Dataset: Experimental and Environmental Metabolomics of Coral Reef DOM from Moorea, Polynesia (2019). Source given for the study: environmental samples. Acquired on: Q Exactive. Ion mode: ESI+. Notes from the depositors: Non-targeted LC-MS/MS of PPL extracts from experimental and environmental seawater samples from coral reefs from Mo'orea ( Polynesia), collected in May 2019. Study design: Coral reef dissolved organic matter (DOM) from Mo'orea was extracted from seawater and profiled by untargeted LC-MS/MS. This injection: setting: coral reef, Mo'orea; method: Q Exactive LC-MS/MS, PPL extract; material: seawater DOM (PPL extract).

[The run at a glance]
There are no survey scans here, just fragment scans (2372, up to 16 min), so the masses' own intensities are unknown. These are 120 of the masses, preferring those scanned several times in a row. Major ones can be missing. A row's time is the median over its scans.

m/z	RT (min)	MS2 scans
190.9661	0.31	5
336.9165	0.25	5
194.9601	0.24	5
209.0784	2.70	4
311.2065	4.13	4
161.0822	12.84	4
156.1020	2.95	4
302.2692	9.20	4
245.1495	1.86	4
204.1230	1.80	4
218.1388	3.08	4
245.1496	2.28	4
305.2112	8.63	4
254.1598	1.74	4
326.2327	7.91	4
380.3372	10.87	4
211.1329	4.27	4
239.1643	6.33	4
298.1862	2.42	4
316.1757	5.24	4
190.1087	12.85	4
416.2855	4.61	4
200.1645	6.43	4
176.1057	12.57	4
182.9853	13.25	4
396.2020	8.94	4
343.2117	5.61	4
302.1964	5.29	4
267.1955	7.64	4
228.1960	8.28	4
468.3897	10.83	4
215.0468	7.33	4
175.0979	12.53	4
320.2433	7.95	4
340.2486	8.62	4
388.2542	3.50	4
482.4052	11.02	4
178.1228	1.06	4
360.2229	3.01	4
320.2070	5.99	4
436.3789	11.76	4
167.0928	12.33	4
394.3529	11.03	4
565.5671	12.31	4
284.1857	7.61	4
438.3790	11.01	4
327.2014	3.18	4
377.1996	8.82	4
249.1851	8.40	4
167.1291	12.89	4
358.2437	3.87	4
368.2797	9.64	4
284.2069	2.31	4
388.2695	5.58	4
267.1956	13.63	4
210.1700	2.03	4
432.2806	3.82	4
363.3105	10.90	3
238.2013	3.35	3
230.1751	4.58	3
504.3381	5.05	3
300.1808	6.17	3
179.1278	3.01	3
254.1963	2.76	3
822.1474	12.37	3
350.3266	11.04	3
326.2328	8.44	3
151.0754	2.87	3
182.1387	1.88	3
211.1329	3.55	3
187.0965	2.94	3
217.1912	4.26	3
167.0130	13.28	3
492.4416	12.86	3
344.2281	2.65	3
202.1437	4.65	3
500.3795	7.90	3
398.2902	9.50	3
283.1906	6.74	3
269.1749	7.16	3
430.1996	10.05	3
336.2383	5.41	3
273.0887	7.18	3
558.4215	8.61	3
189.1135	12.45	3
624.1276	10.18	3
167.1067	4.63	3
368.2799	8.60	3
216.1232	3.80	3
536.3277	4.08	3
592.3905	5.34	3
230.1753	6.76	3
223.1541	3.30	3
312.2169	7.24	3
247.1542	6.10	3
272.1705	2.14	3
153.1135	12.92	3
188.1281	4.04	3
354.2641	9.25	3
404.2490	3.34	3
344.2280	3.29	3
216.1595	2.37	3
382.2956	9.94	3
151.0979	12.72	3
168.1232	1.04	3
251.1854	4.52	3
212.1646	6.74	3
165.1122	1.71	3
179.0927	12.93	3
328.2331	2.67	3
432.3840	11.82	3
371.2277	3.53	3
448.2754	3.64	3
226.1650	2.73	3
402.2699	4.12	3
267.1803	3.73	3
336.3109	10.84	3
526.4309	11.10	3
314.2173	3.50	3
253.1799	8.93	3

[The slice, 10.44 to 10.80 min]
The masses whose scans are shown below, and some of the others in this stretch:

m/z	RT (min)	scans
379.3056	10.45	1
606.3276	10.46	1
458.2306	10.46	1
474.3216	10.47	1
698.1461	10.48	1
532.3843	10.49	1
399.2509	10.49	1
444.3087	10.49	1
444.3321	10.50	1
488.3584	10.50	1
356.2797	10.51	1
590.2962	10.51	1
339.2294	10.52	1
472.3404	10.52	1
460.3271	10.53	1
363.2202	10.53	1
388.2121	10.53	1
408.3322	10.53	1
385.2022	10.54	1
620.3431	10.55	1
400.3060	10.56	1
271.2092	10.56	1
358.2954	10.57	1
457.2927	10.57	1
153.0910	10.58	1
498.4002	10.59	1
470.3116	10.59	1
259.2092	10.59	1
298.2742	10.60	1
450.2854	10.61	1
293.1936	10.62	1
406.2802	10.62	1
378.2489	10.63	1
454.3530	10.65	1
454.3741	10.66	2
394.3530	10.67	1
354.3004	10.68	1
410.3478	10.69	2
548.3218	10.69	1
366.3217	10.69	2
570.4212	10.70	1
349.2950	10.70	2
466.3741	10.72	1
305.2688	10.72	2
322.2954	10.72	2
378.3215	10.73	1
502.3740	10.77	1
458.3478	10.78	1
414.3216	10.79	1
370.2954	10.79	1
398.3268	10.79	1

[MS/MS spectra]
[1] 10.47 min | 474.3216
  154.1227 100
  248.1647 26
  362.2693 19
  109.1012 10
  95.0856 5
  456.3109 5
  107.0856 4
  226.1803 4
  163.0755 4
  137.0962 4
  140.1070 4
Tentative composition C28H44NO5+. (p = 0.80).
Assigned peaks: 95.0856: C7H11+ | 107.0856: C8H11+ | 109.1012: C8H13+ | 137.0962: C9H13O+ | 140.1070: C8H14NO+ | 154.1227: C9H16NO+ | 163.0755: C10H11O2+ | 226.1803: C13H24NO2+ | 248.1647: C15H22NO2+ | 362.2693: C22H36NO3+ loss of C6H8O2 | 456.3109: C28H42NO4+ loss of H2O

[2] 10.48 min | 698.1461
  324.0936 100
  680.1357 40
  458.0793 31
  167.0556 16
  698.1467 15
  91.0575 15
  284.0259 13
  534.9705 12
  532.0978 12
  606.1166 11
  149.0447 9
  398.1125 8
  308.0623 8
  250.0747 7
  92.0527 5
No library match. No confident formula. Neutral losses: H2O to 680.1357. Fragments with one fitting formula: 149.0447 C5H9O5+.

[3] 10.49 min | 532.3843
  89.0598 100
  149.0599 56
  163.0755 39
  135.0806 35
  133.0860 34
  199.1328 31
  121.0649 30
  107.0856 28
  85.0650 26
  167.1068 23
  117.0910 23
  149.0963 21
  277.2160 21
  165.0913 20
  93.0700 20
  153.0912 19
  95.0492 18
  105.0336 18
Composition C28H54NO8+; not identified further. (p = 0.99). Class: Benzene and substituted derivatives.
Assigned peaks: 85.0650: C5H9O+ | 93.0700: C7H9+ | 95.0492: C6H7O+ | 105.0336: C7H5O+ | 107.0856: C8H11+ | 117.0910: C6H13O2+ | 121.0649: C8H9O+ | 135.0806: C9H11O+ | 149.0599: C9H9O2+ | 149.0963: C10H13O+ | 153.0912: C9H13O2+ | 163.0755: C10H11O2+ | 165.0913: C10H13O2+ | 167.1068: C10H15O2+ | 199.1328: C11H19O3+ | 277.2160: C18H29O2+

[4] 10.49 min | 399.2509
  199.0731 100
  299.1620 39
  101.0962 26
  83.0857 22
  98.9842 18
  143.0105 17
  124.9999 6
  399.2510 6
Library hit: Tri(butoxyethyl)phosphate; C18H39O7P; [M+H]+; CCCCOCCOP(=O)(OCCOCCCC)OCCOCCCC. Compound class: Organic acids and derivatives / Organic phosphoric acids and derivatives.
Assigned peaks: 83.0857: C6H11+ | 98.9842: H4O4P+ | 101.0962: C6H13O+ (piece *CCOCCCC) | 124.9999: C2H6O4P+ | 143.0105: C2H8O5P+ | 199.0731: C6H16O5P+ | 299.1620: C12H28O6P+ (piece *OP(=O)(OCCOCCCC)OCCOCCCC) | 399.2510: C18H40O7P+ (precursor)

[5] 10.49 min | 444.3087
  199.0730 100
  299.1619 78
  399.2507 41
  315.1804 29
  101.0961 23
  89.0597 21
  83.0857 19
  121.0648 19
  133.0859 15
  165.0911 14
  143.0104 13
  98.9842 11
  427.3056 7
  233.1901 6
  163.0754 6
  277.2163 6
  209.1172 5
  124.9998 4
Tentative composition C20H47NO7P+. A better scan would help confirm this. (p = 0.83).
Assigned peaks: 83.0857: C6H11+ | 89.0597: C4H9O2+ | 98.9842: H4O4P+ | 101.0961: C6H13O+ | 121.0648: C8H9O+ | 124.9998: C2H6O4P+ | 133.0859: C6H13O3+ | 143.0104: C2H8O5P+ | 163.0754: C10H11O2+ | 165.0911: C10H13O2+ | 199.0730: C6H16O5P+ | 209.1172: C12H17O3+ | 233.1901: C16H25O+ | 277.2163: C18H29O2+ | 299.1619: C12H28O6P+ loss of C8H19NO | 399.2507: C18H40O7P+ loss of C2H7N

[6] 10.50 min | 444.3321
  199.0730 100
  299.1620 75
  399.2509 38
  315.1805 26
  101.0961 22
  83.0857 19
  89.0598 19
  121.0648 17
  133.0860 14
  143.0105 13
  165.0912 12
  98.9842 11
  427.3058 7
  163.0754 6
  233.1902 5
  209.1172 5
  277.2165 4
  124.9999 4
C24H46NO6+; most likely C24H42O6 as [M+NH4]+. No structure assigned. Much of the strong signal is not assigned to this ion.

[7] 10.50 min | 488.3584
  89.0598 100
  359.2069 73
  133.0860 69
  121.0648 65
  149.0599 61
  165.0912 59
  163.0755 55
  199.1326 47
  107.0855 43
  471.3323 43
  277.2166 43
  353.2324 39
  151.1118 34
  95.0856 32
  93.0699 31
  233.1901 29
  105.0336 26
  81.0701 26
Composition C26H50NO7+; not identified further. (p = 1.00). Class: Benzene and substituted derivatives.
Assigned peaks: 81.0701: C6H9+ | 93.0699: C7H9+ | 95.0856: C7H11+ | 105.0336: C7H5O+ | 107.0855: C8H11+ | 121.0648: C8H9O+ | 149.0599: C9H9O2+ | 151.1118: C10H15O+ | 163.0755: C10H11O2+ | 165.0912: C10H13O2+ | 199.1326: C11H19O3+ | 233.1901: C16H25O+ | 359.2069: C18H31O7+ loss of C8H19N | 471.3323: C26H47O7+ loss of NH3

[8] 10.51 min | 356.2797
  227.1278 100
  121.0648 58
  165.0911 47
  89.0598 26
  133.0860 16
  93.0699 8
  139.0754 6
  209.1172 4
C20H38NO4+; most likely C20H34O4 as [M+NH4]+. No structure assigned. (p = 0.96). Class: Benzene and substituted derivatives.
Assigned peaks: 93.0699: C7H9+ | 121.0648: C8H9O+ | 139.0754: C8H11O2+ | 165.0911: C10H13O2+ | 227.1278: C12H19O4+ loss of C8H19N
Structure candidates for C20H34O4 [M+NH4]+, most likely first: 0.49 CC(C)(C)CC(C)(C)c1ccc(OCCOCCOCCO)cc1 | 0.51 something else

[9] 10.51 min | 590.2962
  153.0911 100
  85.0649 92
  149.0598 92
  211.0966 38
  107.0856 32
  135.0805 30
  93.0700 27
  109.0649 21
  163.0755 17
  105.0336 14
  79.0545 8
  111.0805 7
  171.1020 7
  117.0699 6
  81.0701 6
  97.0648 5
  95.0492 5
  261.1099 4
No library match. Candidate ion formulas, none certain: C31H44NO10+ 0.84. The first would be C31H40O10 as [M+NH4]+. Under C31H44NO10+: peaks explained: 211.0966 C11H15O4+, 171.1020 C9H15O3+, 163.0755 C10H11O2+, 153.0911 C9H13O2+, 149.0598 C9H9O2+, 135.0805 C9H11O+, 117.0699 C9H9+, 111.0805 C7H11O+, 109.0649 C7H9O+, 107.0856 C8H11+, 105.0336 C7H5O+, 97.0648 C6H9O+, 95.0492 C6H7O+, 93.0700 C7H9+, 85.0649 C5H9O+, 81.0701 C6H9+, 79.0545 C6H7+.

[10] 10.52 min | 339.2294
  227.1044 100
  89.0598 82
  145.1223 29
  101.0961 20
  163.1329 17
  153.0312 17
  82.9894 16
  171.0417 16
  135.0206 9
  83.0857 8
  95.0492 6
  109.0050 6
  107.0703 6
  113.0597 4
Tentative composition C16H36O5P+. (p = 0.88). Class: Organooxygen compounds.
Assigned peaks: 82.9894: H4O3P+ | 83.0857: C6H11+ | 89.0598: C4H9O2+ | 95.0492: C6H7O+ | 101.0961: C6H13O+ | 109.0050: C2H6O3P+ | 113.0597: C6H9O2+ | 135.0206: C4H8O3P+ | 145.1223: C8H17O2+ loss of C8H19O3P | 153.0312: C4H10O4P+ loss of C12H26O | 171.0417: C4H12O5P+ loss of C12H24 | 227.1044: C8H20O5P+ loss of C8H16

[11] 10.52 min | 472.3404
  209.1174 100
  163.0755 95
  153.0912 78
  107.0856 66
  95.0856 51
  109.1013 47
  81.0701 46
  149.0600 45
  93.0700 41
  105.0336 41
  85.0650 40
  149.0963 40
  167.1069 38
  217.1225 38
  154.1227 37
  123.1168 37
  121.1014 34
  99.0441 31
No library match. No confident formula. Fragments with one fitting formula: 167.1069 C10H15O2+, 154.1227 C9H16NO+, 153.0912 C9H13O2+, 149.0963 C10H13O+, 123.1168 C9H15+, 121.1014 C9H13+, 109.1013 C8H13+, 107.0856 C8H11+, 99.0441 C5H7O2+, 95.0856 C7H11+, 93.0700 C7H9+, 85.0650 C5H9O+, 81.0701 C6H9+.

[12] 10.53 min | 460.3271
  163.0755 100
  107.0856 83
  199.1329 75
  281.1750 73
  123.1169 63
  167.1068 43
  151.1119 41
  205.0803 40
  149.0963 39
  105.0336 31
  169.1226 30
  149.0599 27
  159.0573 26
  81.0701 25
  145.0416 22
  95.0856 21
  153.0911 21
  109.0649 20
C24H46NO7+; most likely C24H42O7 as [M+NH4]+. No structure assigned. (p = 0.90).
Assigned peaks: 81.0701: C6H9+ | 95.0856: C7H11+ | 105.0336: C7H5O+ | 107.0856: C8H11+ | 109.0649: C7H9O+ | 123.1169: C9H15+ | 149.0599: C9H9O2+ | 149.0963: C10H13O+ | 151.1119: C10H15O+ | 153.0911: C9H13O2+ | 163.0755: C10H11O2+ | 167.1068: C10H15O2+ | 169.1226: C10H17O2+ | 199.1329: C11H19O3+

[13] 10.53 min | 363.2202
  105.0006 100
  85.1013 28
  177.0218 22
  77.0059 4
C18H35O5S+; most likely C18H34O5S as [M+H]+. No structure assigned. (p = 0.98). Class: Carboxylic acids and derivatives.
Assigned peaks: 77.0059: C2H5OS+ | 85.1013: C6H13+ | 105.0006: C3H5O2S+ | 177.0218: C6H9O4S+ loss of C12H26O
Structure candidates for C18H34O5S [M+H]+, most likely first: 0.12 CCCCCCCCCCCCOC(=O)CCS(=O)CCC(=O)O (in silico) | 0.88 something else

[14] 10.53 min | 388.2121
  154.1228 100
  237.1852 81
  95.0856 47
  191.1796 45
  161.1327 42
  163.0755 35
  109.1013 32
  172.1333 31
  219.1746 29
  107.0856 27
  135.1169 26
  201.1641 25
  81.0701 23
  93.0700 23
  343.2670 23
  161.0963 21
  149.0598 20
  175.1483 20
Tentative composition C22H30NO5+. (p = 0.84).
Assigned peaks: 81.0701: C6H9+ | 93.0700: C7H9+ | 95.0856: C7H11+ | 107.0856: C8H11+ | 109.1013: C8H13+ | 135.1169: C10H15+ | 149.0598: C9H9O2+ | 154.1228: C9H16NO+ | 161.0963: C11H13O+ | 161.1327: C12H17+ | 163.0755: C10H11O2+ | 172.1333: C9H18NO2+ | 175.1483: C13H19+ | 191.1796: C14H23+ loss of C8H7NO5 | 201.1641: C15H21+ loss of C7H9NO5 | 219.1746: C15H23O+ loss of C7H7NO4 | 237.1852: C15H25O2+ loss of C7H5NO3

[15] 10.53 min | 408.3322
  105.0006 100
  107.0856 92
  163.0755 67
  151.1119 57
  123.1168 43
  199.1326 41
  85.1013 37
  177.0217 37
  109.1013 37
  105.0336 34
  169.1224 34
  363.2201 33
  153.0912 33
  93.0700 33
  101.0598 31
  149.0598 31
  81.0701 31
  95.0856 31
C21H46NO6+; most likely C21H42O6 as [M+NH4]+. No structure assigned. A better scan would help confirm this. (p = 0.92).
Assigned peaks: 81.0701: C6H9+ | 85.1013: C6H13+ | 93.0700: C7H9+ | 95.0856: C7H11+ | 101.0598: C5H9O2+ | 105.0336: C7H5O+ | 107.0856: C8H11+ | 109.1013: C8H13+ | 123.1168: C9H15+ | 149.0598: C9H9O2+ | 151.1119: C10H15O+ | 153.0912: C9H13O2+ | 163.0755: C10H11O2+ | 169.1224: C10H17O2+ | 199.1326: C11H19O3+

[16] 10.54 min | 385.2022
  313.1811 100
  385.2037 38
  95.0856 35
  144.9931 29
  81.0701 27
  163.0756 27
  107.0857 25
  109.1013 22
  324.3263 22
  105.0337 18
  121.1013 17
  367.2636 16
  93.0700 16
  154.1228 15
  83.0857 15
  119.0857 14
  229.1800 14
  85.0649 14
Appears at about the same time as scan 13, and together they fit one molecule, C18H34O5S, as [M+H]+ there and [M+Na]+ here. So this ion is probably C18H34NaO5S+.
Assigned peaks: 81.0701: C6H9+ | 83.0857: C6H11+ | 85.0649: C5H9O+ | 93.0700: C7H9+ | 95.0856: C7H11+ | 105.0337: C7H5O+ | 107.0857: C8H11+ | 109.1013: C8H13+ | 119.0857: C9H11+ | 121.1013: C9H13+ | 144.9931: C3H6NaO3S+ | 163.0756: C10H11O2+ | 229.1800: C13H25O3+ loss of C5H9NaO2S | 313.1811: C15H30NaO3S+ loss of C3H4O2 | 385.2037: C18H34NaO5S+ (precursor)

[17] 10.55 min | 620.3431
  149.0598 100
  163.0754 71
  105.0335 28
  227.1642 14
Tentative composition C33H50NO10+. (p = 0.80).
Assigned peaks: 105.0335: C7H5O+ | 149.0598: C9H9O2+ | 163.0754: C10H11O2+ | 227.1642: C13H23O3+

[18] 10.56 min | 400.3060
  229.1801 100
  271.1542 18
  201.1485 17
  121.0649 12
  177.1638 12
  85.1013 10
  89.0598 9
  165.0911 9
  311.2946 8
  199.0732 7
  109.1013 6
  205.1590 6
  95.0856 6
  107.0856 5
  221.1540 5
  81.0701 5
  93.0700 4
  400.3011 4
C22H42NO5+; most likely C22H38O5 as [M+NH4]+. No structure assigned. (p = 0.83).
Assigned peaks: 81.0701: C6H9+ | 85.1013: C6H13+ | 93.0700: C7H9+ | 95.0856: C7H11+ | 107.0856: C8H11+ | 109.1013: C8H13+ | 121.0649: C8H9O+ | 165.0911: C10H13O2+ | 177.1638: C13H21+ | 201.1485: C11H21O3+ loss of C11H21NO2 | 205.1590: C14H21O+ | 229.1801: C13H25O3+ loss of C9H17NO2 | 271.1542: C14H23O5+ loss of C8H19N | 311.2946: C20H39O2+ loss of C2H3NO3

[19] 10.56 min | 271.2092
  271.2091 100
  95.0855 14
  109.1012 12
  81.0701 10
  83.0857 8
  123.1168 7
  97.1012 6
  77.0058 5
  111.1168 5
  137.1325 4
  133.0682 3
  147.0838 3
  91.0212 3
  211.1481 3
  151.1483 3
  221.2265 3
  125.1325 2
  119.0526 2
C16H31OS+; most likely C16H30OS as [M+H]+. No structure assigned. (p = 0.88).
Assigned peaks: 77.0058: C2H5OS+ loss of C14H26 | 81.0701: C6H9+ loss of C10H22OS | 83.0857: C6H11+ loss of C10H20OS | 91.0212: C3H7OS+ loss of C13H24 | 95.0855: C7H11+ loss of C9H20OS | 97.1012: C7H13+ loss of C9H18OS | 109.1012: C8H13+ loss of C8H18OS | 111.1168: C8H15+ loss of C8H16OS | 119.0526: C5H11OS+ loss of C11H20 | 123.1168: C9H15+ loss of C7H16OS | 125.1325: C9H17+ loss of C7H14OS | 133.0682: C6H13OS+ loss of C10H18 | 137.1325: C10H17+ loss of C6H14OS | 147.0838: C7H15OS+ loss of C9H16 | 151.1483: C11H19+ loss of C5H12OS | 221.2265: C16H29+ loss of H2OS | 271.2091: C16H31OS+ (precursor)

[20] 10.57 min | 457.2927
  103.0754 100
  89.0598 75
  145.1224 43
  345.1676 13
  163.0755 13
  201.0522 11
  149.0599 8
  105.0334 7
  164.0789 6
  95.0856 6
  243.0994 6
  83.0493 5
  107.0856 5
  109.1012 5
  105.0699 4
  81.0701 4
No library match. Candidate ion formulas, none certain: C21H46O8P+ 0.18. Fragments with one fitting formula: 145.1224 C8H17O2+, 107.0856 C8H11+, 103.0754 C5H11O2+, 95.0856 C7H11+, 89.0598 C4H9O2+, 83.0493 C5H7O+. Possible markers: 89.0598 (polyethylene glycol unit).

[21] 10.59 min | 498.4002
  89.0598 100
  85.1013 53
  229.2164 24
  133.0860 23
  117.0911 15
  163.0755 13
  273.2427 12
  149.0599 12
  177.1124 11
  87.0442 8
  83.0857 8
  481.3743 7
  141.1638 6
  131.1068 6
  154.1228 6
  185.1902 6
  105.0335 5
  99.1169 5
Tentatively CCCCCCCCCCCOCCOCCOCCOCCOCCOCCOCCO or a related isomer (C25H52O8, [M+NH4]+). (p = 0.50). Class: Organooxygen compounds.
Assigned peaks: 83.0857: C6H11+ | 85.1013: C6H13+ | 87.0442: C4H7O2+ | 89.0598: C4H9O2+ | 99.1169: C7H15+ | 105.0335: C7H5O+ | 117.0911: C6H13O2+ | 131.1068: C7H15O2+ | 133.0860: C6H13O3+ | 141.1638: C10H21+ | 149.0599: C9H9O2+ | 154.1228: C9H16NO+ | 163.0755: C10H11O2+ | 177.1124: C8H17O4+ | 185.1902: C12H25O+ | 229.2164: C14H29O2+ | 273.2427: C16H33O3+ | 481.3743: C25H53O8+ loss of NH3

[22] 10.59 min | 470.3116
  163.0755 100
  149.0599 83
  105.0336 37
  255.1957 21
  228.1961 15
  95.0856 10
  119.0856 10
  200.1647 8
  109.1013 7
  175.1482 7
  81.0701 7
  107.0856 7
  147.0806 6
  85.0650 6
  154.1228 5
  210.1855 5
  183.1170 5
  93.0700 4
C25H44NO7+; most likely C25H40O7 as [M+NH4]+. No structure assigned. (p = 0.83).
Assigned peaks: 81.0701: C6H9+ | 85.0650: C5H9O+ | 93.0700: C7H9+ | 95.0856: C7H11+ | 105.0336: C7H5O+ | 107.0856: C8H11+ | 109.1013: C8H13+ | 119.0856: C9H11+ | 147.0806: C10H11O+ | 149.0599: C9H9O2+ | 154.1228: C9H16NO+ | 163.0755: C10H11O2+ | 175.1482: C13H19+ | 183.1170: C14H15+ | 200.1647: C11H22NO2+ | 210.1855: C13H24NO+ | 228.1961: C13H26NO2+ | 255.1957: C15H27O3+

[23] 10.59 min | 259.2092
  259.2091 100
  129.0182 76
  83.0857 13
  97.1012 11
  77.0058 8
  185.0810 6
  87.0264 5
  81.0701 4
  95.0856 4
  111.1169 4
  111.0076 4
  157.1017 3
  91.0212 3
Composition C15H31OS+; not identified further. A better scan would help confirm this.

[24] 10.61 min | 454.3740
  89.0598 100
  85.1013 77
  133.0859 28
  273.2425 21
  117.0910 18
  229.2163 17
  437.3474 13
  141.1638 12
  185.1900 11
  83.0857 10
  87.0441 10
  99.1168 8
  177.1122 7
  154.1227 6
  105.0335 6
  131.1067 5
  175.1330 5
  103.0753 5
Tentatively CCCCCCCCCCCOCCOCCOCCOCCOCCOCCO or a related isomer (C23H48O7, [M+NH4]+). (p = 0.51). Class: Organooxygen compounds.
Assigned peaks: 83.0857: C6H11+ | 85.1013: C6H13+ | 87.0441: C4H7O2+ | 89.0598: C4H9O2+ | 99.1168: C7H15+ | 103.0753: C5H11O2+ | 105.0335: C7H5O+ | 117.0910: C6H13O2+ | 131.1067: C7H15O2+ | 133.0859: C6H13O3+ | 141.1638: C10H21+ | 154.1227: C9H16NO+ | 175.1330: C9H19O3+ | 177.1122: C8H17O4+ | 185.1900: C12H25O+ | 229.2163: C14H29O2+ | 437.3474: C23H49O7+ loss of NH3

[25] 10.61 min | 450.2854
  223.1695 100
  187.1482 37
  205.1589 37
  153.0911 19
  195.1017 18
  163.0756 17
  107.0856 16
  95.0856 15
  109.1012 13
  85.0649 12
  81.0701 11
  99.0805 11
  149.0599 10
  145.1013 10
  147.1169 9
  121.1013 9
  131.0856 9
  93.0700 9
Composition C25H40NO6+; not identified further. A better scan would help confirm this. (p = 0.91).
Assigned peaks: 81.0701: C6H9+ | 85.0649: C5H9O+ | 93.0700: C7H9+ | 95.0856: C7H11+ | 99.0805: C6H11O+ | 107.0856: C8H11+ | 109.1012: C8H13+ | 121.1013: C9H13+ | 131.0856: C10H11+ | 145.1013: C11H13+ | 147.1169: C11H15+ | 149.0599: C9H9O2+ | 153.0911: C9H13O2+ | 163.0756: C10H11O2+ | 187.1482: C14H19+ | 195.1017: C11H15O3+ | 205.1589: C14H21O+ | 223.1695: C14H23O2+

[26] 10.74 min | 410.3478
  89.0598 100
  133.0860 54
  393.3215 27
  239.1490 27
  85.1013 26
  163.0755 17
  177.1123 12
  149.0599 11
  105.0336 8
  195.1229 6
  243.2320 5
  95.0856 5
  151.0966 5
Tentatively 2-[2-[2-[2-(2-undecoxyethoxy)ethoxy]ethoxy]ethoxy]ethanol, CCCCCCCCCCCOCCOCCOCCOCCOCCO or a related isomer (C21H44O6, [M+NH4]+). (p = 0.63). Class: Organooxygen compounds.
Assigned peaks: 85.1013: C6H13+ | 95.0856: C7H11+ | 105.0336: C7H5O+ | 151.0966: C6H15O4+ | 195.1229: C8H19O5+ | 239.1490: C10H23O6+ loss of C11H25N | 393.3215: C21H45O6+ loss of NH3

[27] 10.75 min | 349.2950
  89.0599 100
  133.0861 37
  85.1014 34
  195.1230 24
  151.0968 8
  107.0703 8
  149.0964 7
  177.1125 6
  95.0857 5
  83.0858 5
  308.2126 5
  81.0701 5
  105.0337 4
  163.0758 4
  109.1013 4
Tentatively 2-[2-[2-(2-undecoxyethoxy)ethoxy]ethoxy]ethanol, CCCCCCCCCCCOCCOCCOCCOCCO or a related isomer (C19H40O5, [M+H]+). (p = 0.54).
Assigned peaks: 81.0701: C6H9+ | 83.0858: C6H11+ | 85.1014: C6H13+ | 95.0857: C7H11+ | 107.0703: C4H11O3+ | 109.1013: C8H13+ | 149.0964: C10H13O+ | 151.0968: C6H15O4+ loss of C13H26O | 195.1230: C8H19O5+ loss of C11H22

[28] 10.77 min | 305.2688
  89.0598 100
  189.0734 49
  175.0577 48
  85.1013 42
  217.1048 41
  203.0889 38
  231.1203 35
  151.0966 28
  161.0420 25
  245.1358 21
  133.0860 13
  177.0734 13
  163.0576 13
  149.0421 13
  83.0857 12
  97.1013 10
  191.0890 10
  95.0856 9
C17H37O4+; most likely C17H36O4 as [M+H]+. No structure assigned.

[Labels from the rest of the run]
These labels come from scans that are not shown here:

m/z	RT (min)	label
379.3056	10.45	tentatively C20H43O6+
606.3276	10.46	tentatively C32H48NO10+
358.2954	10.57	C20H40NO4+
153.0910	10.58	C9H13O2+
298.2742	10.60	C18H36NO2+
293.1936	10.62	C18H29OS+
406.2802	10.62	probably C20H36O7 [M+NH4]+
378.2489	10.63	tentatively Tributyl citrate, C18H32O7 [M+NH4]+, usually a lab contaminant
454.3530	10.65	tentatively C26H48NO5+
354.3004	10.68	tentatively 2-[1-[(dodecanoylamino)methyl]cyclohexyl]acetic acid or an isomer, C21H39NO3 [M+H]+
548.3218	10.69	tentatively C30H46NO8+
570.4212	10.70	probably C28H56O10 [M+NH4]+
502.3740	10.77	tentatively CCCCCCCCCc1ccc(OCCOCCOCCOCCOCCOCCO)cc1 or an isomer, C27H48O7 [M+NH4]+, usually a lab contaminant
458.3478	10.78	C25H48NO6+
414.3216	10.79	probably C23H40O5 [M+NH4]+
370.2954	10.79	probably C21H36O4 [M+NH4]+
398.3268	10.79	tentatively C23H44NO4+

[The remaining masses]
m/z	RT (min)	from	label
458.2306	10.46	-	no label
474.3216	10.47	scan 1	tentatively C28H44NO5+
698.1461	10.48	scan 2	no label
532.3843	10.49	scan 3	C28H54NO8+, in a PEG-type series, so probably a contaminant
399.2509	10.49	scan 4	putatively Tri(butoxyethyl)phosphate, C18H39O7P [M+H]+, usually a lab contaminant
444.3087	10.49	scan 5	tentatively C20H47NO7P+
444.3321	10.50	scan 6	probably C24H42O6 [M+NH4]+ (the spectrum may be mixed), in a PEG-type series, so probably a contaminant
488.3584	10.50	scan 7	C26H50NO7+, in a PEG-type series, so probably a contaminant
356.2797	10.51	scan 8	probably C20H34O4 [M+NH4]+, in a PEG-type series, so probably a contaminant
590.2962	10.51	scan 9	no label
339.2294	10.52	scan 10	tentatively C16H36O5P+
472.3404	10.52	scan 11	no label
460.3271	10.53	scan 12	probably C24H42O7 [M+NH4]+
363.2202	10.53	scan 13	probably C18H34O5S [M+H]+
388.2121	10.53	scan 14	tentatively C22H30NO5+
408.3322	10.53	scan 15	probably C21H42O6 [M+NH4]+
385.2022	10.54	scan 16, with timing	probably [M+Na]+ of the molecule that gives 363.2202 (C18H34O5S)
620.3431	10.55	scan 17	tentatively C33H50NO10+
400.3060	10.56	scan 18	probably C22H38O5 [M+NH4]+, in a PEG-type series, so probably a contaminant
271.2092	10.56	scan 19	probably C16H30OS [M+H]+
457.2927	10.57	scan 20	no label
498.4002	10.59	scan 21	tentatively CCCCCCCCCCCOCCOCCOCCOCCOCCOCCOCCO or an isomer, C25H52O8 [M+NH4]+, usually a lab contaminant
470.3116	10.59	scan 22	probably C25H40O7 [M+NH4]+
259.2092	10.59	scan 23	probably C15H31OS+
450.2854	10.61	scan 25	probably C25H40NO6+
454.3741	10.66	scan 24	tentatively CCCCCCCCCCCOCCOCCOCCOCCOCCOCCO or an isomer, C23H48O7 [M+NH4]+, usually a lab contaminant
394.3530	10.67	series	likely a PEG-type polymer or detergent, in a series 44.026 Da apart in neutral mass
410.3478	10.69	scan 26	tentatively 2-[2-[2-[2-(2-undecoxyethoxy)ethoxy]ethoxy]ethoxy]ethanol or an isomer, C21H44O6 [M+NH4]+, usually a lab contaminant
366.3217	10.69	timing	probably [M+NH4]+ of the molecule that gives 349.2950 (C19H40O5), usually a lab contaminant
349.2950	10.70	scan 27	tentatively 2-[2-[2-(2-undecoxyethoxy)ethoxy]ethoxy]ethanol or an isomer, C19H40O5 [M+H]+, usually a lab contaminant
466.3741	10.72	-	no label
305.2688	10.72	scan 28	probably C17H36O4 [M+H]+
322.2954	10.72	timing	probably [M+NH4]+ of the molecule that gives 305.2688 (C17H36O4)
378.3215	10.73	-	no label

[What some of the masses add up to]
- At 10.53 min, 2 masses probably come from one molecule, C18H34O5S: 363.2202 [M+H]+ and 385.2022 [M+Na]+.
- At 10.70 min, 2 masses probably come from one molecule, tentatively 2-[2-[2-(2-undecoxyethoxy)ethoxy]ethoxy]ethanol or an isomer (C19H40O5), usually a lab contaminant: 349.2950 [M+H]+ and 366.3217 [M+NH4]+.
- At 10.72 min, 2 masses probably come from one molecule, C17H36O4: 305.2688 [M+H]+ and 322.2954 [M+NH4]+.